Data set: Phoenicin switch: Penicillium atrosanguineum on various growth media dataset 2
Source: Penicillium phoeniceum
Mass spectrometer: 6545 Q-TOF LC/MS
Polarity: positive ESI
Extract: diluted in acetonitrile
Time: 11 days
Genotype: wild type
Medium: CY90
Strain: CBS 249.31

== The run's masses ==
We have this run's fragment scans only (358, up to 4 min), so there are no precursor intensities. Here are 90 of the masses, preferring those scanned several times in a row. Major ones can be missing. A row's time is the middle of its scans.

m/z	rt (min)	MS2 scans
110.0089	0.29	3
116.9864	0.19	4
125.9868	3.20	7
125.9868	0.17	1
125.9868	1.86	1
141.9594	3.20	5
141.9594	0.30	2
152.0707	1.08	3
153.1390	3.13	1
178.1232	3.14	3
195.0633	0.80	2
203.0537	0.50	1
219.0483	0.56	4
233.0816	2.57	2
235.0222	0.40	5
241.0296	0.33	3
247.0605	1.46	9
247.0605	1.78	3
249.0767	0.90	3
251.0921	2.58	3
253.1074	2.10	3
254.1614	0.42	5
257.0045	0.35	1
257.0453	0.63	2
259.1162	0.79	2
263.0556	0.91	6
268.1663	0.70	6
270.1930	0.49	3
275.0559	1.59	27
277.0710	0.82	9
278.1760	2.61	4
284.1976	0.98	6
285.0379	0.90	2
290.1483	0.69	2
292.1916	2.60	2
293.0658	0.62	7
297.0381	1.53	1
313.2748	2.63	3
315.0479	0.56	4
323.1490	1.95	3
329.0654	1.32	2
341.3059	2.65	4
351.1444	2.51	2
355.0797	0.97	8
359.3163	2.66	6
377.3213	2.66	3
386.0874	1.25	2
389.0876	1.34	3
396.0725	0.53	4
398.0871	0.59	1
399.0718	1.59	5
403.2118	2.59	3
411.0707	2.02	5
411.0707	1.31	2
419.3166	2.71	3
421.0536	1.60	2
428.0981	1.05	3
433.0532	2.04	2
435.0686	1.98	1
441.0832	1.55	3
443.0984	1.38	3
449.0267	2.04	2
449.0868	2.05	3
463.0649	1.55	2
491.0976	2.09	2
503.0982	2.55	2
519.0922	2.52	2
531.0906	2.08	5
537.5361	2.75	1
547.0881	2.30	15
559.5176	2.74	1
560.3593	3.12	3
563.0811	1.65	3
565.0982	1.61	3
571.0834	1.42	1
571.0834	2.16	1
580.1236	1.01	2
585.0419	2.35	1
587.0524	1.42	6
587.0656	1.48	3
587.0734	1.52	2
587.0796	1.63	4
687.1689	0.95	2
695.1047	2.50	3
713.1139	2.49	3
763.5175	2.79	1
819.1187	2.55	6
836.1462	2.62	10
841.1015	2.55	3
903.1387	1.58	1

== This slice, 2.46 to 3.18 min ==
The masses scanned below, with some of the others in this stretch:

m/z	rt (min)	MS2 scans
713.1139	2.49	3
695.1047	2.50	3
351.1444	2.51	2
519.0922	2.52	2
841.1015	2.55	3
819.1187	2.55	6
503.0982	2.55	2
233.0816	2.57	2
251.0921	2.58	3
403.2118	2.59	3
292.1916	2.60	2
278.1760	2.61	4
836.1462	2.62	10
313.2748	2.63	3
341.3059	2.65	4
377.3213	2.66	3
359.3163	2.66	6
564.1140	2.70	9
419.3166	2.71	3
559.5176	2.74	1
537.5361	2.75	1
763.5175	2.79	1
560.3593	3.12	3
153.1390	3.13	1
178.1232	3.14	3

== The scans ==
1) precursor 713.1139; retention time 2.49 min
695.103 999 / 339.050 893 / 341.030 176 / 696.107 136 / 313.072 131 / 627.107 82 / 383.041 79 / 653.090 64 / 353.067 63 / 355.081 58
The ion is C36H25O16+.
Assigned peaks: 313.072 C17H13O6+; 339.050 C18H11O7+; 355.081 C19H15O7+; 627.107 C33H23O13+ (C3H2O3 lost); 653.090 C34H21O14+ (C2H4O2 lost); 695.103 C36H23O15+ (H2O lost)

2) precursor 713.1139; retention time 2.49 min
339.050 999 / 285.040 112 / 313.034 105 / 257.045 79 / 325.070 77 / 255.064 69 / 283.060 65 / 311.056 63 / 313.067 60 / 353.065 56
Tentative composition C36H25O16+.
Assigned peaks: 255.064 C15H11O4+; 257.045 C14H9O5+; 283.060 C16H11O5+; 285.040 C15H9O6+; 311.056 C17H11O6+; 313.034 C16H9O7+; 325.070 C18H13O6+; 339.050 C18H11O7+; 353.065 C19H13O7+

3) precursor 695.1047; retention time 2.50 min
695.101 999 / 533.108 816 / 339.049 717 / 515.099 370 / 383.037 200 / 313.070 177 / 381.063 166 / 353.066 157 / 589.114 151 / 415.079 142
Tentative composition C36H23O15+. Another ion of the same compound would help confirm this.
Assigned peaks: 313.070 C17H13O6+; 339.049 C18H11O7+; 515.099 C28H19O10+; 589.114 C34H21O10+; 695.101 C36H23O15+ precursor

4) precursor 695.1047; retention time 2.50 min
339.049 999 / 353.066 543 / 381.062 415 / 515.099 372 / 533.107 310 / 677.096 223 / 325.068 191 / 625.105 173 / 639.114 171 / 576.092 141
Tentative composition C36H23O15+. Another ion of the same compound would help confirm this.
Assigned peaks: 325.068 C18H13O6+; 339.049 C18H11O7+; 353.066 C19H13O7+; 515.099 C28H19O10+; 639.114 C34H23O13+ (C2O2 lost); 677.096 C36H21O14+ (H2O lost)

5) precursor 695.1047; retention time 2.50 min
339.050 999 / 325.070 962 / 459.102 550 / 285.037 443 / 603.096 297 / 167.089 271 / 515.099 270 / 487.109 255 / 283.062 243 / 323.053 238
Tentative composition C36H23O15+. Another ion of the same compound would help confirm this.
Assigned peaks: 285.037 C15H9O6+; 323.053 C18H11O6+; 325.070 C18H13O6+; 339.050 C18H11O7+; 515.099 C28H19O10+; 603.096 C34H19O11+ (C2H4O4 lost)

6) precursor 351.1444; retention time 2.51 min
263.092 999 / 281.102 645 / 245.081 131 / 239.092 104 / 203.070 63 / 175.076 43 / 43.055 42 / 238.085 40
Likely metal adduct ion.

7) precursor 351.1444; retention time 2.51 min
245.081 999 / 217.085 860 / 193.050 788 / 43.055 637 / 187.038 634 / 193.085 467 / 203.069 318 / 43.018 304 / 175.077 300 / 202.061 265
Tentative formulas, best first: C19H19N4O3+ 0.34. Fragments with one fitting formula: 43.055 C3H7+, 43.018 C2H3O+.

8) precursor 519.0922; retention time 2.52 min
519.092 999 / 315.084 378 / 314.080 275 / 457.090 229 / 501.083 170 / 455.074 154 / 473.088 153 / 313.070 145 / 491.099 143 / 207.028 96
Tentative composition C27H19O11+.
Assigned peaks: 207.028 C10H7O5+; 313.070 C17H13O6+; 455.074 C26H15O8+ (CH2O2 + H2O lost); 457.090 C26H17O8+ (CH2O3 lost); 473.088 C26H17O9+ (CH2O2 lost); 491.099 C26H19O10+ (CO lost); 501.083 C27H17O10+ (H2O lost); 519.092 C27H19O11+ precursor

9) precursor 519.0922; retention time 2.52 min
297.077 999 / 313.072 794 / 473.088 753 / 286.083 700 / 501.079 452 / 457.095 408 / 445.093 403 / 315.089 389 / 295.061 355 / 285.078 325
Tentative composition C27H19O11+.
Assigned peaks: 295.061 C17H11O5+; 297.077 C17H13O5+; 313.072 C17H13O6+; 445.093 C25H17O8+ (C2H2O3 lost); 457.095 C26H17O8+ (CH2O3 lost); 473.088 C26H17O9+ (CH2O2 lost); 501.079 C27H17O10+ (H2O lost)
Candidates for C27H18O11 [M+H]+, with the chance of each: O=C(O)Cc1c(-c2ccc3c(c2)OCCO3)oc2cc(O)c3c(=O)c(O)c(-c4ccc(O)c(O)c4)oc3c12 (0.14); something else (0.86)

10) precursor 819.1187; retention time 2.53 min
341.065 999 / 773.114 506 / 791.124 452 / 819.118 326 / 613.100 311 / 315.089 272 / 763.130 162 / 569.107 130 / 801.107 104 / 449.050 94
Neutral losses: H2O to 801.107, CO to 791.124, CH2O2 to 773.114.

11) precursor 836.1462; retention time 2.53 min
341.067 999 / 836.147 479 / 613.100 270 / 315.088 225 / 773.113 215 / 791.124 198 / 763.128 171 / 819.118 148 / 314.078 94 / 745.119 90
Neutral losses: NH3 to 819.118, CH3NO to 791.124.

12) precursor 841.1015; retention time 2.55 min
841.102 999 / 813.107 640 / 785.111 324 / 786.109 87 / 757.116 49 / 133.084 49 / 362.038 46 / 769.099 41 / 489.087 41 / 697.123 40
Neutral losses: CO to 813.107.

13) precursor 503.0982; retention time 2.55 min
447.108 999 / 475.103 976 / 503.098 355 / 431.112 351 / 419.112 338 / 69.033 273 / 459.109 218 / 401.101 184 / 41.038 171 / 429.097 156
Tentative formulas, best first: C27H19O10+ 0.78; C25H20NaO10+ 0.08. Under C27H19O10+: fragments: 475.103 C26H19O9+, 459.109 C26H19O8+, 447.108 C25H19O8+, 431.112 C25H19O7+, 429.097 C25H17O7+, 419.112 C24H19O7+, 401.101 C24H17O6+, 69.033 C4H5O+, 41.038 C3H5+. Neutral losses: CO to 475.103, CO2 to 459.109, C2H2O3 to 429.097.

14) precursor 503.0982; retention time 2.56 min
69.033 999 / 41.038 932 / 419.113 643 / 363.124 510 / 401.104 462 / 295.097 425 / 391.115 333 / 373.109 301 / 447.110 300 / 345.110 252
Tentative formulas, best first: C27H19O10+ 0.13. Fragments with one fitting formula: 41.038 C3H5+.

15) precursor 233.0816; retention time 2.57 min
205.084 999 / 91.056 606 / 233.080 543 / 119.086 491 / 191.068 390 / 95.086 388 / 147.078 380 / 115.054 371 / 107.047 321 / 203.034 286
The ion is C13H13O4+.
Assigned peaks: 91.056 C7H7+; 107.047 C7H7O+; 115.054 C9H7+; 119.086 C9H11+; 147.078 C10H11O+ (C3H2O3 lost); 191.068 C11H11O3+ (C2H2O lost); 203.034 C11H7O4+ (C2H6 lost); 205.084 C12H13O3+ (CO lost); 233.080 C13H13O4+ precursor

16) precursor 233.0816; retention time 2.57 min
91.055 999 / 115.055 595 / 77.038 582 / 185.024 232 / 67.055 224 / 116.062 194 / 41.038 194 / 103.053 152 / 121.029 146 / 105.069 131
Ion C13H13O4+, likely [M+H]+ of C13H12O4; structure open.
Assigned peaks: 41.038 C3H5+; 67.055 C5H7+; 77.038 C6H5+; 91.055 C7H7+; 103.053 C8H7+; 105.069 C8H9+; 115.055 C9H7+; 121.029 C7H5O2+

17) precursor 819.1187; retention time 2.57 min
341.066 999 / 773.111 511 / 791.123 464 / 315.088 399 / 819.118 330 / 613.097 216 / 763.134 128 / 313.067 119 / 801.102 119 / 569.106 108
Neutral losses: H2O to 801.102, CO to 791.123, CH2O2 to 773.111.

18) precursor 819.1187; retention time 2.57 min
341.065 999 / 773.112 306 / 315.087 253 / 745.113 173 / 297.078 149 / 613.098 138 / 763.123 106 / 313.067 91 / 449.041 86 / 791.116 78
Neutral losses: CH2O2 to 773.112, C2H2O3 to 745.113.

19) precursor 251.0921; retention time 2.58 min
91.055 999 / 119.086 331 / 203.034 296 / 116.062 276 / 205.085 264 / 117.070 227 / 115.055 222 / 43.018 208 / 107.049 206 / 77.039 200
C13H14O5, seen as [M+H]+; assigned to Citrinin, CC1=C2C(=COC(C)C2C)C(O)=C(C(=O)O)C1=O. Likely class: Benzopyrans.
Assigned peaks: 43.018 C2H3O+; 77.039 C6H5+; 91.055 C7H7+; 107.049 C7H7O+; 115.055 C9H7+; 117.070 C9H9+; 119.086 C9H11+; 203.034 C11H7O4+; 205.085 C12H13O3+ (CH2O2 lost)
Candidates for C13H14O5 [M+H]+, with the chance of each: Citrinin, CC1=C2C(=COC(C)C2C)C(O)=C(C(=O)O)C1=O (0.98); something else (0.02)

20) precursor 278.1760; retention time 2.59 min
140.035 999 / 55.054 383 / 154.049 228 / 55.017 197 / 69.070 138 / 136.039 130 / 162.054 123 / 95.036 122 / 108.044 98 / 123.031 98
Tentative composition C16H24NO3+.
Assigned peaks: 55.017 C3H3O+; 55.054 C4H7+; 69.070 C5H9+; 108.044 C6H6NO+; 136.039 C7H6NO2+; 140.035 C6H6NO3+; 154.049 C7H8NO3+; 162.054 C9H8NO2+
Candidates for C16H23NO3 [M+H]+, with the chance of each: Cordypyridone B, C=CC1(C)CC(C)CC(C)C1c1c(O)ccn(O)c1=O (0.10); CC1CC(C)C2c3c(ccn(O)c3=O)OC(C)C2(C)C1 (0.10); Hypocrellutin A, CC1CC(C)C2c3c(ccn(O)c3=O)OC(C)(C1)C2C (0.04); C=CCC1CC(C)CC(C)C1c1c(O)ccn(O)c1=O (0.03); something else (0.73)

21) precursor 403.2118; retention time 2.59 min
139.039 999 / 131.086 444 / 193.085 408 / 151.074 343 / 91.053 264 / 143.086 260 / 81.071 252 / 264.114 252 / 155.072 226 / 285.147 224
[M+H]+ of C23H30O6; best candidate, uncertain: Citreoviridin, COc1cc(=O)oc(C=CC=CC=CC(C)=CC2(C)OC(C)C(C)(O)C2O)c1C.
Assigned peaks: 81.071 C6H9+; 91.053 C7H7+; 131.086 C10H11+; 139.039 C7H7O3+; 143.086 C11H11+; 151.074 C9H11O2+; 193.085 C11H13O3+; 285.147 C18H21O3+
Candidates for C23H30O6 [M+H]+, with the chance of each: Citreoviridin, COc1cc(=O)oc(C=CC=CC=CC(C)=CC2(C)OC(C)C(C)(O)C2O)c1C (0.63); Citreoviridin 1b, COc1cc(C=CC=CC=CC(C)=CC2(C)OC(C)C(C)(O)C2O)oc(=O)c1C (0.12); COc1cc(=O)oc(C2(C)OC2C(C)=CC(C)=CC2(C)OC(C)C3(C)OC23)c1C (0.05); something else (0.20)

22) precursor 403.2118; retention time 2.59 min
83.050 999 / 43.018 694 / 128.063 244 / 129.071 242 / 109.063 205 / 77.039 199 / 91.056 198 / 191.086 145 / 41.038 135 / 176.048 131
Tentatively Citreoviridin 1b, COc1cc(C=CC=CC=CC(C)=CC2(C)OC(C)C(C)(O)C2O)oc(=O)c1C or a related isomer (C23H30O6, [M+H]+).
Assigned peaks: 41.038 C3H5+; 43.018 C2H3O+; 77.039 C6H5+; 83.050 C5H7O+; 109.063 C7H9O+; 129.071 C10H9+; 191.086 C15H11+
Candidates for C23H30O6 [M+H]+, with the chance of each: Citreoviridin 1b, COc1cc(C=CC=CC=CC(C)=CC2(C)OC(C)C(C)(O)C2O)oc(=O)c1C (0.29); Citreoviridin, COc1cc(=O)oc(C=CC=CC=CC(C)=CC2(C)OC(C)C(C)(O)C2O)c1C (0.17); something else (0.54)

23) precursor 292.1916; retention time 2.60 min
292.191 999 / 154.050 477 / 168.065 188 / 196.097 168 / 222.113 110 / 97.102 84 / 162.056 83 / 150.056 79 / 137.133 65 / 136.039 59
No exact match. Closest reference: 2-hydroxy-6,6a,8,10-tetramethyl-6,7,8,9,10,10a-hexahydroisochromeno[4,3-c]pyridin-1-one, CC1CC(C)C2c3c(ccn(O)c3=O)OC(C)C2(C)C1 ([M+H]+ 278.1751), shifted by +14.0157 (+CH2). (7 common, 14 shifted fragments) So [M+H]+ of C17H25NO3. Treat the relationship as a lead only.
Assigned peaks: 136.039 C7H6NO2+; 150.056 C8H8NO2+; 154.050 C7H8NO3+; 162.056 C9H8NO2+; 168.065 C8H10NO3+; 196.097 C10H14NO3+ (C7H12 lost); 222.113 C12H16NO3+ (C5H10 lost); 292.191 C17H26NO3+ precursor

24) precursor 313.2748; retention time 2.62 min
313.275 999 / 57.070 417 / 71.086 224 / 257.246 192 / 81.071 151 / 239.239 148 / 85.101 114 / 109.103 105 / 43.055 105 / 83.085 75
Likely the lipid MG 16:0 (C19H38O4, [M+H-H2O]+).
Assigned peaks: 43.055 C3H7+; 57.070 C4H9+; 71.086 C5H11+; 81.071 C6H9+; 83.085 C6H11+; 85.101 C6H13+; 109.103 C8H13+; 239.239 C16H31O+ (C3H6O2 lost); 257.246 C16H33O2+ (C3H4O lost); 313.275 C19H37O3+ precursor

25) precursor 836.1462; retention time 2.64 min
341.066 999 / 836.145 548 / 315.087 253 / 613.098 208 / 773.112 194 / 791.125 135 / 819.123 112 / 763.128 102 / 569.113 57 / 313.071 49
Neutral losses: NH3 to 819.123, CH3NO to 791.125.

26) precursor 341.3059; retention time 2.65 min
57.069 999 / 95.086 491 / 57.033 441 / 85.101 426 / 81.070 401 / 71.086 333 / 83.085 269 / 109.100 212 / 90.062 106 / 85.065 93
Likely the lipid MG 18:0 (C21H42O4, [M+H-H2O]+).
Assigned peaks: 57.033 C3H5O+; 57.069 C4H9+; 71.086 C5H11+; 81.070 C6H9+; 83.085 C6H11+; 85.065 C5H9O+; 85.101 C6H13+; 95.086 C7H11+; 109.100 C8H13+

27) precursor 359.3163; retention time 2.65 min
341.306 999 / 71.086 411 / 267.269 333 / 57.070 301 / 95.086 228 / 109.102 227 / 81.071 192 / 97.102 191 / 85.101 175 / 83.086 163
Appears at about the same time as scan 26, and together they fit one molecule, C21H42O4, as [M+H-H2O]+ there and [M+H]+ here. Lipid MG 18:0 (C21H42O4, [M+H]+), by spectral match.
Assigned peaks: 57.070 C4H9+; 71.086 C5H11+; 81.071 C6H9+; 83.086 C6H11+; 85.101 C6H13+; 95.086 C7H11+; 97.102 C7H13+; 109.102 C8H13+; 267.269 C18H35O+ (C3H8O3 lost); 341.306 C21H41O3+ (H2O lost)

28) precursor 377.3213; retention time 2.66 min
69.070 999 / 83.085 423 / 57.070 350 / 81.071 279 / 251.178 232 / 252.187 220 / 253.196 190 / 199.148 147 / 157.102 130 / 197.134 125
The ion is C28H41+. Likely class: Steroids and steroid derivatives.
Assigned peaks: 57.070 C4H9+; 69.070 C5H9+; 81.071 C6H9+; 83.085 C6H11+; 157.102 C12H13+; 197.134 C15H17+; 199.148 C15H19+; 251.178 C19H23+; 253.196 C19H25+

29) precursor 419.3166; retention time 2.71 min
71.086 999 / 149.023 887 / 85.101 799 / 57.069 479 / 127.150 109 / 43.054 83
Likely Diisononyl phthalate, CC(C)CCCCCCOC(=O)c1ccccc1C(=O)OCCCCCCC(C)C or a close isomer (C26H42O4, [M+H]+). A better scan would help confirm this.
Assigned peaks: 43.054 C3H7+; 57.069 C4H9+; 71.086 C5H11+; 85.101 C6H13+; 127.150 C9H19+; 149.023 C8H5O3+

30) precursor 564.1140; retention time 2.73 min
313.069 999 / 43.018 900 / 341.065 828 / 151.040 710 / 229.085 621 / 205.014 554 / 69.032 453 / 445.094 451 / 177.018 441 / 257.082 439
The ion is C28H22NO12+. A better scan would help confirm this.
Assigned peaks: 43.018 C2H3O+; 69.032 C4H5O+; 151.040 C8H7O3+; 177.018 C9H5O4+; 229.085 C14H13O3+; 313.069 C17H13O6+; 341.065 C18H13O7+; 445.094 C25H17O8+

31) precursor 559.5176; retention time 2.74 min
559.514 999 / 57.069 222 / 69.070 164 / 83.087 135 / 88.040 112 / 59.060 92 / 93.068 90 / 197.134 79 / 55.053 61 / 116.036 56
Ion C34H68N2NaO2+, likely [M+Na]+ of C34H68N2O2; structure open. Likely class: Fatty Acyls. Another ion of the same compound would help confirm this.
Assigned peaks: 55.053 C4H7+; 57.069 C4H9+; 59.060 C2H7N2+; 69.070 C5H9+; 83.087 C6H11+; 88.040 C3H6NO2+; 559.514 C34H68N2NaO2+ precursor

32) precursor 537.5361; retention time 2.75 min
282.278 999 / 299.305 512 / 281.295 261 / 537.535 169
Comes out with scan 31, and together they fit one molecule, C34H68N2O2, as [M+Na]+ there and [M+H]+ here. Likely N-[2-(hexadecanoylamino)ethyl]hexadecanamide, CCCCCCCCCCCCCCCC(=O)NCCNC(=O)CCCCCCCCCCCCCCC or a close isomer (C34H68N2O2, [M+H]+).
Assigned peaks: 281.295 C18H37N2+; 282.278 C18H36NO+; 299.305 C18H39N2O+; 537.535 C34H69N2O2+ precursor

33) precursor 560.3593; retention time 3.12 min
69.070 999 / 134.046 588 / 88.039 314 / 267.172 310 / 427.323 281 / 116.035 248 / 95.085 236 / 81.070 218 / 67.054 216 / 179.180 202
Ion C32H50NO7+, likely [M+H]+ of C32H49NO7; structure open. A better scan would help confirm this.
Assigned peaks: 67.054 C5H7+; 69.070 C5H9+; 81.070 C6H9+; 88.039 C3H6NO2+; 95.085 C7H11+; 116.035 C4H6NO3+; 134.046 C4H8NO4+; 179.180 C13H23+; 267.172 C19H23O+

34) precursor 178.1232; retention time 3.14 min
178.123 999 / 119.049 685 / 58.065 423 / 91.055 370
The ion is C11H16NO+.
Assigned peaks: 58.065 C3H8N+; 91.055 C7H7+ (C4H9NO lost); 119.049 C8H7O+ (C3H9N lost); 178.123 C11H16NO+ precursor
Candidates for C11H16NO [M]+, with the chance of each: (3-formylphenyl)methyl-trimethylazanium, C[N+](C)(C)Cc1cccc(C=O)c1 (0.34); (2-formylphenyl)methyl-trimethylazanium, C[N+](C)(C)Cc1ccccc1C=O (0.27); trimethyl(phenacyl)azanium, C[N+](C)(C)CC(=O)c1ccccc1 (0.16); (4-formylphenyl)methyl-trimethylazanium, C[N+](C)(C)Cc1ccc(C=O)cc1 (0.04); something else (0.19)

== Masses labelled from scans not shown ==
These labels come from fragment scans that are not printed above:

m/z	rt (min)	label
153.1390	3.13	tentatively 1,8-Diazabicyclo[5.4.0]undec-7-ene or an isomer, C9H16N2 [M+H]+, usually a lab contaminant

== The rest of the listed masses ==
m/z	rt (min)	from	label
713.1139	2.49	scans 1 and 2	C36H25O16+
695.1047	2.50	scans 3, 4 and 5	tentatively C36H23O15+
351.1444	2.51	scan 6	probably a metal adduct ion
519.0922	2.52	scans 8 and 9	tentatively C27H19O11+
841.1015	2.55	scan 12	not assigned
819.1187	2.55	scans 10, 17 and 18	not assigned
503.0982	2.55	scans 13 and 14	not assigned
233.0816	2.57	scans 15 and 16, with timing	probably [M+H-H2O]+ of the molecule that gives 251.0921 (Citrinin)
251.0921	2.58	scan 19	Citrinin, C13H14O5 [M+H]+
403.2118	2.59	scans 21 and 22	tentatively Citreoviridin, C23H30O6 [M+H]+
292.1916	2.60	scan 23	probably C17H25NO3 [M+H]+
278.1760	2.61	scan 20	tentatively C16H24NO3+
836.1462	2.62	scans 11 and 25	not assigned
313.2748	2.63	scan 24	likely MG 16:0, C19H38O4 [M+H-H2O]+
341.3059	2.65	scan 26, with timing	probably [M+H-H2O]+ of the molecule that gives 359.3163 (putatively MG 18:0)
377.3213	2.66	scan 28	C28H41+
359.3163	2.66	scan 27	putatively MG 18:0, C21H42O4 [M+H]+
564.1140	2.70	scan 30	probably C28H22NO12+
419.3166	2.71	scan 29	likely Diisononyl phthalate or an isomer, C26H42O4 [M+H]+, usually a lab contaminant
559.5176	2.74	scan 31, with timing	probably [M+Na]+ of the molecule that gives 537.5361 (likely N-[2-(hexadecanoylamino)ethyl]hexadecanamide or an isomer), usually a lab contaminant
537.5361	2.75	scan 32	likely N-[2-(hexadecanoylamino)ethyl]hexadecanamide or an isomer, C34H68N2O2 [M+H]+, usually a lab contaminant
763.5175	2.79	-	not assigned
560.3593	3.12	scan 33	probably C32H49NO7 [M+H]+
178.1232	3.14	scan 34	C11H16NO+

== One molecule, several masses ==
- At 2.58 min, 2 masses probably come from one molecule, Citrinin (C13H14O5): 251.0921 [M+H]+ and 233.0816 [M+H-H2O]+.
- At 2.66 min, 2 masses probably come from one molecule, putatively MG 18:0 (C21H42O4): 359.3163 [M+H]+ and 341.3059 [M+H-H2O]+.
- At 2.75 min, 2 masses probably come from one molecule, likely N-[2-(hexadecanoylamino)ethyl]hexadecanamide or an isomer (C34H68N2O2), usually a lab contaminant: 537.5361 [M+H]+ and 559.5176 [M+Na]+.